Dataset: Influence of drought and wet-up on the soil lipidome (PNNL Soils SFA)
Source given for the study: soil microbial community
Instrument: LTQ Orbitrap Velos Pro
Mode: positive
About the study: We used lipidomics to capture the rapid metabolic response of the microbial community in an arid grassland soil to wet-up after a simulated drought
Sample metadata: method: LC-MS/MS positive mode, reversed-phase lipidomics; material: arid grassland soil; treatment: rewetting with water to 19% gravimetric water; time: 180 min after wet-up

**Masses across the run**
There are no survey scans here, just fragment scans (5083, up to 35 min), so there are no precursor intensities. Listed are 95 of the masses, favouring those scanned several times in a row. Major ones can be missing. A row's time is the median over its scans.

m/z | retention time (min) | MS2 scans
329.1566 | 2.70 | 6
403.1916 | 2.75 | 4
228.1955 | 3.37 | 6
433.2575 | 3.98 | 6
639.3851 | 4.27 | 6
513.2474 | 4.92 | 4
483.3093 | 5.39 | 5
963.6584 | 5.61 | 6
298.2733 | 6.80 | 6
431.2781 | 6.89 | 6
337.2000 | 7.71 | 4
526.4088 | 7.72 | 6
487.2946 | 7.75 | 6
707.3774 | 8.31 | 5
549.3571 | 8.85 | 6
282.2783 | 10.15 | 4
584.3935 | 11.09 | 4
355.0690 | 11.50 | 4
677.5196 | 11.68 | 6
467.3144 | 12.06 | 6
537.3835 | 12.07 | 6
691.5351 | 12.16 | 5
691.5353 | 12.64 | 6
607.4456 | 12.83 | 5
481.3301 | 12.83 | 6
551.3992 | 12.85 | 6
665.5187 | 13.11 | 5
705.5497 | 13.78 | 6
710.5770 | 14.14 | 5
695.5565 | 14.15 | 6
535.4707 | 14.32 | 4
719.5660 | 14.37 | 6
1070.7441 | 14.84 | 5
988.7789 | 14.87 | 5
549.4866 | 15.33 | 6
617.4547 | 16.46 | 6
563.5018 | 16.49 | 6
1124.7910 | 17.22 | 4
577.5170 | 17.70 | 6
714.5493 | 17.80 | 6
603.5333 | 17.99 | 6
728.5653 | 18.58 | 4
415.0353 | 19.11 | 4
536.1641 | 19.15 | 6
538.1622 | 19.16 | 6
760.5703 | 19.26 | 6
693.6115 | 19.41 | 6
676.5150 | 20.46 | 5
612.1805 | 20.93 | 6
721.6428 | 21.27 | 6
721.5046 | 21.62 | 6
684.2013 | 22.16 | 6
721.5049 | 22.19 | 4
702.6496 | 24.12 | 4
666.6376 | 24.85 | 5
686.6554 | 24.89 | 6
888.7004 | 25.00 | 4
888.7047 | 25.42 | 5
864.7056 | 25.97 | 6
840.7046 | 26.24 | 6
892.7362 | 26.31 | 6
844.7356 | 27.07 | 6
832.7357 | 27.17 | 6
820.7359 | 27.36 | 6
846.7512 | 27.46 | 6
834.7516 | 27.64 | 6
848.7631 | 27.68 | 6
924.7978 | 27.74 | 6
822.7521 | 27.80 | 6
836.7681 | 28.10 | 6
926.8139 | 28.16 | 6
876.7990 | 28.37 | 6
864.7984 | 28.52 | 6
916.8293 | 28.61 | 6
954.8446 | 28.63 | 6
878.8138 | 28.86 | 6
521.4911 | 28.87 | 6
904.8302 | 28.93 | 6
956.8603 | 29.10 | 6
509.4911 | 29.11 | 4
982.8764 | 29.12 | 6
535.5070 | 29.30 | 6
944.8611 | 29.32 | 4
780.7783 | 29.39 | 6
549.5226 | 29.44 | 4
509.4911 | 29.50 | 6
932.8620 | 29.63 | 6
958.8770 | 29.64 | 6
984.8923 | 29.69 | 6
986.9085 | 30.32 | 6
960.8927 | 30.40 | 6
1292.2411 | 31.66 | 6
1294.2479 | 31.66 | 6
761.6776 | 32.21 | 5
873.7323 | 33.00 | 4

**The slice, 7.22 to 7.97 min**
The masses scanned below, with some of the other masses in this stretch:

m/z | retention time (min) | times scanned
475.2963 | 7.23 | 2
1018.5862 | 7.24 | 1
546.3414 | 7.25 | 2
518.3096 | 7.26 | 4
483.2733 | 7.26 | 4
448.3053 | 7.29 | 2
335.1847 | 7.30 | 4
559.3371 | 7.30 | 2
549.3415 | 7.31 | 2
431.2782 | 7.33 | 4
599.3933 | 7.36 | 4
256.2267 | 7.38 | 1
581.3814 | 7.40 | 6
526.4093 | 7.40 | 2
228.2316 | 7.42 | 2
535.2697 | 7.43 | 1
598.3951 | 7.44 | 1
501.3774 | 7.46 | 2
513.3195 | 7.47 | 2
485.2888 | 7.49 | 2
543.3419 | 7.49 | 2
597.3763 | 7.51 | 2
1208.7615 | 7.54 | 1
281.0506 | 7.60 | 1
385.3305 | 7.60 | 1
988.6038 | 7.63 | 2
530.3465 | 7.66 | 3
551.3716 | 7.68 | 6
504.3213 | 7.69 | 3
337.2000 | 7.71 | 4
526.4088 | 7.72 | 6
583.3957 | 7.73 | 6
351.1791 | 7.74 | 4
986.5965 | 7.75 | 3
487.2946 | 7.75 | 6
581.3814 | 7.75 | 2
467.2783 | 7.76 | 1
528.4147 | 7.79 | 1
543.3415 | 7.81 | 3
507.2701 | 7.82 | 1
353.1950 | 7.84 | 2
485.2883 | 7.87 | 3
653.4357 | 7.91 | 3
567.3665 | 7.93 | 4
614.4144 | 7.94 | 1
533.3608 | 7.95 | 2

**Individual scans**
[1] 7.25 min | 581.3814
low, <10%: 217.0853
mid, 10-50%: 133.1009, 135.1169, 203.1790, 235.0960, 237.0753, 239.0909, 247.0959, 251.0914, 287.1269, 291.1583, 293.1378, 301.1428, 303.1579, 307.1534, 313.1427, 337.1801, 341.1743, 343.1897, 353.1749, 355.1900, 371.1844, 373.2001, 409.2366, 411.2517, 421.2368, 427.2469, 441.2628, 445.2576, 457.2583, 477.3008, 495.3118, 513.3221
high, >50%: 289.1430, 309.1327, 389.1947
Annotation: Ion formula probably C36H53O6+. (p = 0.58).
Annotated peaks: 513.3221 = C31H45O6+; 495.3118 = C31H43O5+; 477.3008 = C31H41O4+; 457.2583 = C27H37O6+; 445.2576 = C26H37O6+; 441.2628 = C27H37O5+; 427.2469 = C26H35O5+; 421.2368 = C27H33O4+; 411.2517 = C26H35O4+; 409.2366 = C26H33O4+; 389.1947 = C22H29O6+; 373.2001 = C22H29O5+; 371.1844 = C22H27O5+; 355.1900 = C22H27O4+; 353.1749 = C22H25O4+; 343.1897 = C21H27O4+; 341.1743 = C21H25O4+; 337.1801 = C22H25O3+; 313.1427 = C19H21O4+; 309.1327 = C16H21O6+; 307.1534 = C17H23O5+; 303.1579 = C18H23O4+; 301.1428 = C18H21O4+; 293.1378 = C16H21O5+; 291.1583 = C17H23O4+; 289.1430 = C17H21O4+; 287.1269 = C17H19O4+; 251.0914 = C13H15O5+; 247.0959 = C14H15O4+; 239.0909 = C12H15O5+; 237.0753 = C12H13O5+; 235.0960 = C13H15O4+; 217.0853 = C13H13O3+; 203.1790 = C15H23+; 135.1169 = C10H15+; 133.1009 = C10H13+

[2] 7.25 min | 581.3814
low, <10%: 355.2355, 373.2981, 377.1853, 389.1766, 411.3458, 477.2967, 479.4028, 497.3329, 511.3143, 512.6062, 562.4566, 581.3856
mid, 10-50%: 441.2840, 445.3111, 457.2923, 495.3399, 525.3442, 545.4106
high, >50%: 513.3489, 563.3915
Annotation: Ion formula probably C36H53O6+. A better scan would help confirm this. Some main peaks are unassigned, so the spectrum may be mixed.

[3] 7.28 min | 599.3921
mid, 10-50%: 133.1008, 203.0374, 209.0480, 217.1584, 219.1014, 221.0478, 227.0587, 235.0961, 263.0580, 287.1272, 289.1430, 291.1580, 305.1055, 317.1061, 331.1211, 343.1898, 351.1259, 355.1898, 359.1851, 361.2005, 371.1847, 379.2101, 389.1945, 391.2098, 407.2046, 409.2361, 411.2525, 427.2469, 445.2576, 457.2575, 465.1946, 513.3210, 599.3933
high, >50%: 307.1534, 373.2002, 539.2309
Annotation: Ion formula probably C36H55O7+. (p = 0.74).
Annotated peaks: 599.3933 = C36H55O7+ (precursor); 513.3210 = C31H45O6+; 457.2575 = C27H37O6+; 445.2576 = C26H37O6+; 427.2469 = C26H35O5+; 411.2525 = C26H35O4+; 409.2361 = C26H33O4+; 407.2046 = C22H31O7+; 391.2098 = C22H31O6+; 389.1945 = C22H29O6+; 379.2101 = C21H31O6+; 373.2002 = C22H29O5+; 371.1847 = C22H27O5+; 361.2005 = C21H29O5+; 359.1851 = C21H27O5+; 355.1898 = C22H27O4+; 343.1898 = C21H27O4+; 307.1534 = C17H23O5+; 291.1580 = C17H23O4+; 289.1430 = C17H21O4+; 287.1272 = C17H19O4+; 235.0961 = C13H15O4+; 219.1014 = C13H15O3+; 217.1584 = C15H21O+; 133.1008 = C10H13+

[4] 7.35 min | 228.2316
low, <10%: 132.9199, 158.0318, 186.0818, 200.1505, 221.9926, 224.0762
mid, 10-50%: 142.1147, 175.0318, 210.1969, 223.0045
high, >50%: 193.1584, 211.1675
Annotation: Ion formula probably C14H30NO+. A better scan would help confirm this. Some main peaks are unassigned, so the spectrum may be mixed.

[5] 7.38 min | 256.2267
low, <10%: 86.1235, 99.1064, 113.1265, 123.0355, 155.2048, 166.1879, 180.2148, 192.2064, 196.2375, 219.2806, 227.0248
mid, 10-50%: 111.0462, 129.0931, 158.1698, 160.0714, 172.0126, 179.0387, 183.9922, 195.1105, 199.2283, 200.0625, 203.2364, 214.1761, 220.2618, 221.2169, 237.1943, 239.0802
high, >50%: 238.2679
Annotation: Ion formula probably C15H30NO2+. Some main peaks are unassigned, so the spectrum may be mixed.

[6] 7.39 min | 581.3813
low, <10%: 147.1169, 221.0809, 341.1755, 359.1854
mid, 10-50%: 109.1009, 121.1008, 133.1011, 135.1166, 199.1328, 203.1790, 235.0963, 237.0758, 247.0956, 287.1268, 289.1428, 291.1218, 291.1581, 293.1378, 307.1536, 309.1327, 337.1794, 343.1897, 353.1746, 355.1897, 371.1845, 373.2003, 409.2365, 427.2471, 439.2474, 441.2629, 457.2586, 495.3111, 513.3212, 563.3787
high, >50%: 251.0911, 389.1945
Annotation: Ion formula probably C36H53O6+. (p = 0.58).
Annotated peaks: 513.3212 = C31H45O6+; 495.3111 = C31H43O5+; 457.2586 = C27H37O6+; 441.2629 = C27H37O5+; 439.2474 = C27H35O5+; 427.2471 = C26H35O5+; 409.2365 = C26H33O4+; 389.1945 = C22H29O6+; 373.2003 = C22H29O5+; 371.1845 = C22H27O5+; 359.1854 = C21H27O5+; 355.1897 = C22H27O4+; 353.1746 = C22H25O4+; 343.1897 = C21H27O4+; 341.1755 = C21H25O4+; 337.1794 = C22H25O3+; 309.1327 = C16H21O6+; 307.1536 = C17H23O5+; 293.1378 = C16H21O5+; 291.1581 = C17H23O4+; 291.1218 = C16H19O5+; 289.1428 = C17H21O4+; 287.1268 = C17H19O4+; 251.0911 = C13H15O5+; 247.0956 = C14H15O4+; 237.0758 = C12H13O5+; 235.0963 = C13H15O4+; 221.0809 = C12H13O4+; 203.1790 = C15H23+; 199.1328 = C11H19O3+; 147.1169 = C11H15+; 135.1166 = C10H15+; 133.1011 = C10H13+; 121.1008 = C9H13+; 109.1009 = C8H13+

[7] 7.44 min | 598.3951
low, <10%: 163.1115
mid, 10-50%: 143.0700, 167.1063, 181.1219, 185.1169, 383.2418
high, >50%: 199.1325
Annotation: Likely ADC toxin 1, CCC1CC2CCC(O2)C(C)C(=O)OC(CC)CC2CCC(O2)C(C)C(=O)OC(C)CC2CCC(O2)C(C)C(=O)O1 (C32H52O9, [M+NH4]+). (p = 0.78). Likely class: Macrolides and analogues.
Candidates for C32H52O9 [M+NH4]+, with the chance of each: ADC toxin 1, CCC1CC2CCC(O2)C(C)C(=O)OC(CC)CC2CCC(O2)C(C)C(=O)OC(C)CC2CCC(O2)C(C)C(=O)O1 78%; something else 22%
Annotated peaks: 383.2418 = C21H35O6+; 199.1325 = C11H19O3+; 185.1169 = C10H17O3+; 181.1219 = C11H17O2+; 167.1063 = C10H15O2+; 163.1115 = C11H15O+; 143.0700 = C7H11O3+

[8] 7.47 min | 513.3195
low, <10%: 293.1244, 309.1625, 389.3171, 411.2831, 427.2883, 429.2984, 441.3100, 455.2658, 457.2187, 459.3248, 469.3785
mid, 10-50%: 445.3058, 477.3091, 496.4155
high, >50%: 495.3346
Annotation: Ion formula probably C31H45O6+. This ion alone may not settle the call. Some main peaks are unassigned, so the spectrum may be mixed.

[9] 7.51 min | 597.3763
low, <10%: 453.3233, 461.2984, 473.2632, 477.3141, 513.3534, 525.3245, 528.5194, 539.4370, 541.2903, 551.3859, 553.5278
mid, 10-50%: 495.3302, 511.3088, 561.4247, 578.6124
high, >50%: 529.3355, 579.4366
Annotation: Composition C36H53O7+; not identified further. A better scan would help confirm this. Some main peaks are unassigned, so the spectrum may be mixed.

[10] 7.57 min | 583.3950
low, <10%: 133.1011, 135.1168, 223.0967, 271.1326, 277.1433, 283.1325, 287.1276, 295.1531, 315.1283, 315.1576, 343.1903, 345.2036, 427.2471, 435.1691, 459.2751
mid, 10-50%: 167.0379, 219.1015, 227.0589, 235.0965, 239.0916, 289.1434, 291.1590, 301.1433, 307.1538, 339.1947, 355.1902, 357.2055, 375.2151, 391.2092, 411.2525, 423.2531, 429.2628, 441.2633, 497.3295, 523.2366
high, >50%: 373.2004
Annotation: Fragments with one fitting formula: 135.1168 C10H15+, 133.1011 C10H13+. Candidate ion formulas, none certain: C36H55O6+ 0.09. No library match.

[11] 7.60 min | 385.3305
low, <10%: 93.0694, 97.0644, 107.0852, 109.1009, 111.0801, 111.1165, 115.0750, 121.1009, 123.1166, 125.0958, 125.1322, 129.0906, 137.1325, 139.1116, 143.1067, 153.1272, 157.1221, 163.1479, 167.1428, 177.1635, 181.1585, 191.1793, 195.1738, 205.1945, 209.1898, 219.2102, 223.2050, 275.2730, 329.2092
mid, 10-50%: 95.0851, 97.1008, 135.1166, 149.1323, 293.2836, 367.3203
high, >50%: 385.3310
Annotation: A weak lead: MG 20:1, C23H44O4, [M+H]+. (p = 0.59).
Annotated peaks: 385.3310 = C23H45O4+ (precursor); 367.3203 = C23H43O3+; 293.2836 = C20H37O+; 275.2730 = C20H35+; 223.2050 = C15H27O+; 209.1898 = C14H25O+; 205.1945 = C15H25+; 195.1738 = C13H23O+; 191.1793 = C14H23+; 181.1585 = C12H21O+; 177.1635 = C13H21+; 167.1428 = C11H19O+; 163.1479 = C12H19+; 157.1221 = C9H17O2+; 153.1272 = C10H17O+; 149.1323 = C11H17+; 143.1067 = C8H15O2+; 139.1116 = C9H15O+; 137.1325 = C10H17+; 135.1166 = C10H15+; 129.0906 = C7H13O2+; 125.1322 = C9H17+; 125.0958 = C8H13O+; 123.1166 = C9H15+; 121.1009 = C9H13+; 115.0750 = C6H11O2+; 111.1165 = C8H15+; 111.0801 = C7H11O+; 109.1009 = C8H13+; 107.0852 = C8H11+; 97.1008 = C7H13+; 97.0644 = C6H9O+; 95.0851 = C7H11+; 93.0694 = C7H9+

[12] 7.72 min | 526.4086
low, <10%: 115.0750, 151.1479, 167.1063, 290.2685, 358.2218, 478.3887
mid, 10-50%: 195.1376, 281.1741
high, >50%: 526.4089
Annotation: Ion formula probably C30H56NO6+. (p = 0.66).
Annotated peaks: 526.4089 = C30H56NO6+ (precursor); 478.3887 = C29H52NO4+; 358.2218 = C18H32NO6+; 290.2685 = C16H36NO3+; 281.1741 = C16H25O4+; 195.1376 = C12H19O2+; 167.1063 = C10H15O2+; 151.1479 = C11H19+; 115.0750 = C6H11O2+

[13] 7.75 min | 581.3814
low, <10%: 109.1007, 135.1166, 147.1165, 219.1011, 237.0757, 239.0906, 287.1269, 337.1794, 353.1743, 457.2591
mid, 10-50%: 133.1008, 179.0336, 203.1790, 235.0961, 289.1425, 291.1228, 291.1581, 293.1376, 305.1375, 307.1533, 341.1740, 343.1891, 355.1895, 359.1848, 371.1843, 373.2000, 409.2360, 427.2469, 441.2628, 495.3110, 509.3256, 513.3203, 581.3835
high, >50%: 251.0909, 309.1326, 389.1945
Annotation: Ion formula probably C36H53O6+. (p = 0.58).
Annotated peaks: 581.3835 = C36H53O6+ (precursor); 513.3203 = C31H45O6+; 509.3256 = C32H45O5+; 495.3110 = C31H43O5+; 457.2591 = C27H37O6+; 441.2628 = C27H37O5+; 427.2469 = C26H35O5+; 409.2360 = C26H33O4+; 389.1945 = C22H29O6+; 373.2000 = C22H29O5+; 371.1843 = C22H27O5+; 359.1848 = C21H27O5+; 355.1895 = C22H27O4+; 353.1743 = C22H25O4+; 343.1891 = C21H27O4+; 341.1740 = C21H25O4+; 337.1794 = C22H25O3+; 309.1326 = C16H21O6+; 307.1533 = C17H23O5+; 305.1375 = C17H21O5+; 293.1376 = C16H21O5+; 291.1581 = C17H23O4+; 291.1228 = C16H19O5+; 289.1425 = C17H21O4+; 287.1269 = C17H19O4+; 251.0909 = C13H15O5+; 239.0906 = C12H15O5+; 237.0757 = C12H13O5+; 235.0961 = C13H15O4+; 219.1011 = C13H15O3+; 203.1790 = C15H23+; 179.0336 = C9H7O4+; 147.1165 = C11H15+; 135.1166 = C10H15+; 133.1008 = C10H13+; 109.1007 = C8H13+

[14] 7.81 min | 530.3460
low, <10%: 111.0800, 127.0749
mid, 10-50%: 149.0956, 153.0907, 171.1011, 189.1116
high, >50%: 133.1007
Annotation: Ion C31H48NO6+, likely [M+NH4]+ of C31H44O6; structure open. (p = 0.86).
Annotated peaks: 189.1116 = C9H17O4+; 171.1011 = C9H15O3+; 153.0907 = C9H13O2+; 149.0956 = C10H13O+; 133.1007 = C10H13+; 127.0749 = C7H11O2+; 111.0800 = C7H11O+

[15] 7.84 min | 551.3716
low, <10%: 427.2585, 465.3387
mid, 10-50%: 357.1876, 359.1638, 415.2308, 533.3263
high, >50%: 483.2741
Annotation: Ion formula probably C35H51O5+. A better scan would help confirm this. Some main peaks are unassigned, so the spectrum may be mixed.

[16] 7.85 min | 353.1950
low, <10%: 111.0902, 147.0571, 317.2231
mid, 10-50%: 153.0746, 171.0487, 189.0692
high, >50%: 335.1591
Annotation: Composition C19H29O6+; not identified further. A better scan would help confirm this. Some main peaks are unassigned, so the spectrum may be mixed.

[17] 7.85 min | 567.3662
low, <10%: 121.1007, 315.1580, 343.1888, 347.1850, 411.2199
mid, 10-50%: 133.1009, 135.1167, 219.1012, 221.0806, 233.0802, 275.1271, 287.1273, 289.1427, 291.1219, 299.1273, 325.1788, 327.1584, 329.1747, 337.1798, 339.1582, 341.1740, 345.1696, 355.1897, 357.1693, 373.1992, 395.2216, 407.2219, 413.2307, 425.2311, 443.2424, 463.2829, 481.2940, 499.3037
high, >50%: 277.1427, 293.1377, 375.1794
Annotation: Ion C35H51O6+, likely [M+H]+ of C35H50O6; structure open. (p = 0.88).
Annotated peaks: 499.3037 = C30H43O6+; 481.2940 = C30H41O5+; 463.2829 = C30H39O4+; 443.2424 = C26H35O6+; 425.2311 = C26H33O5+; 413.2307 = C25H33O5+; 407.2219 = C26H31O4+; 395.2216 = C25H31O4+; 375.1794 = C21H27O6+; 373.1992 = C22H29O5+; 357.1693 = C21H25O5+; 355.1897 = C22H27O4+; 347.1850 = C20H27O5+; 345.1696 = C20H25O5+; 343.1888 = C21H27O4+; 341.1740 = C21H25O4+; 339.1582 = C21H23O4+; 337.1798 = C22H25O3+; 329.1747 = C20H25O4+; 327.1584 = C20H23O4+; 325.1788 = C21H25O3+; 315.1580 = C19H23O4+; 299.1273 = C18H19O4+; 293.1377 = C16H21O5+; 291.1219 = C16H19O5+; 289.1427 = C17H21O4+; 287.1273 = C17H19O4+; 277.1427 = C16H21O4+; 275.1271 = C16H19O4+; 233.0802 = C13H13O4+; 221.0806 = C12H13O4+; 219.1012 = C13H15O3+; 135.1167 = C10H15+; 133.1009 = C10H13+; 121.1007 = C9H13+

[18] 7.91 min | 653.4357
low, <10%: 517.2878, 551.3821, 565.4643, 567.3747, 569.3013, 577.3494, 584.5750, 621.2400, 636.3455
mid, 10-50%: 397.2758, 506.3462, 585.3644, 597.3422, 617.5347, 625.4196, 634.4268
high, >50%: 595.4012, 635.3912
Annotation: Ion formula probably C35H61N2O9+. This ion alone may not settle the call. Some main peaks are unassigned, so the spectrum may be mixed.

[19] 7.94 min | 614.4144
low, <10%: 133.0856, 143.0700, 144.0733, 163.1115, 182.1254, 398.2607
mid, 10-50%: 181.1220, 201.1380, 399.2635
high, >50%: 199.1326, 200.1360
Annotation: Ion formula probably C33H58NO9+. The selected precursor is its M+2 isotope peak. (p = 0.61)

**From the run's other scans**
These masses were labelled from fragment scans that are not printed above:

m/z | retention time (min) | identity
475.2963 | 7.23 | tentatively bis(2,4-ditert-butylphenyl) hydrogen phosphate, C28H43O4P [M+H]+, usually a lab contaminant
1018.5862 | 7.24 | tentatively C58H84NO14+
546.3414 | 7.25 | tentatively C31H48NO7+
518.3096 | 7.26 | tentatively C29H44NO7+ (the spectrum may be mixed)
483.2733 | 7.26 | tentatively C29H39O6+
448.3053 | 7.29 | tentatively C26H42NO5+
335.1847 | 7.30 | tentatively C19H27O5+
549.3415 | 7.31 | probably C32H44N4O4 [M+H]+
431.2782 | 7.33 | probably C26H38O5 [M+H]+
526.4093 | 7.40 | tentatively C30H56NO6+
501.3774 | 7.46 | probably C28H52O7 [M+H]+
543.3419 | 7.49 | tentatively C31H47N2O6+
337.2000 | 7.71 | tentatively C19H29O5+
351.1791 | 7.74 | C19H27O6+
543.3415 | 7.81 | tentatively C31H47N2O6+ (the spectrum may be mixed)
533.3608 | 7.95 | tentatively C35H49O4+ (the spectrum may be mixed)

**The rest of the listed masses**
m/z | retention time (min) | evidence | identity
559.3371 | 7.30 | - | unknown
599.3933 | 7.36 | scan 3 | tentatively C36H55O7+
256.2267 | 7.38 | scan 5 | tentatively C15H30NO2+ (the spectrum may be mixed)
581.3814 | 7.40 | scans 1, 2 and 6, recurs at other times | tentatively C36H53O6+ (perhaps background, or a peak's tail)
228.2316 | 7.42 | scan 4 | tentatively C14H30NO+ (the spectrum may be mixed)
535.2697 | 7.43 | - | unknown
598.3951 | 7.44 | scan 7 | likely ADC toxin 1, C32H52O9 [M+NH4]+
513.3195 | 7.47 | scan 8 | tentatively C31H45O6+ (the spectrum may be mixed)
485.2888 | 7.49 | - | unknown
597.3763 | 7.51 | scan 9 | probably C36H53O7+ (the spectrum may be mixed)
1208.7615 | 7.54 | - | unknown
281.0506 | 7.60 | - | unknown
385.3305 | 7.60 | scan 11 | tentatively MG 20:1, C23H44O4 [M+H]+
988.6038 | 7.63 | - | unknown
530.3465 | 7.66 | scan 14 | probably C31H44O6 [M+NH4]+
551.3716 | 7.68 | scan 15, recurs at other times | tentatively C35H51O5+ (the spectrum may be mixed) (perhaps background, or a peak's tail)
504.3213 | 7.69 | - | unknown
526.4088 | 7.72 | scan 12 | tentatively C30H56NO6+
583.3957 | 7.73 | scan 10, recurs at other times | unknown (perhaps background, or a peak's tail)
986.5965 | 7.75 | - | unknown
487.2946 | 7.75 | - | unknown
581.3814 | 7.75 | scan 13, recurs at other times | tentatively C36H53O6+ (perhaps background, or a peak's tail)
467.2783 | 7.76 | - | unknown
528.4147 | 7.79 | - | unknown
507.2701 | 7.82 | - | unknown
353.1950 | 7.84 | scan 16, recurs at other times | probably C19H29O6+ (the spectrum may be mixed) (perhaps background, or a peak's tail)
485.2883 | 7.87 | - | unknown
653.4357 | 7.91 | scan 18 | tentatively C35H61N2O9+ (the spectrum may be mixed)
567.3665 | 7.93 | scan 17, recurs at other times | probably C35H50O6 [M+H]+ (perhaps background, or a peak's tail)
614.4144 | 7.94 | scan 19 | perhaps an isotope peak of C33H58NO9+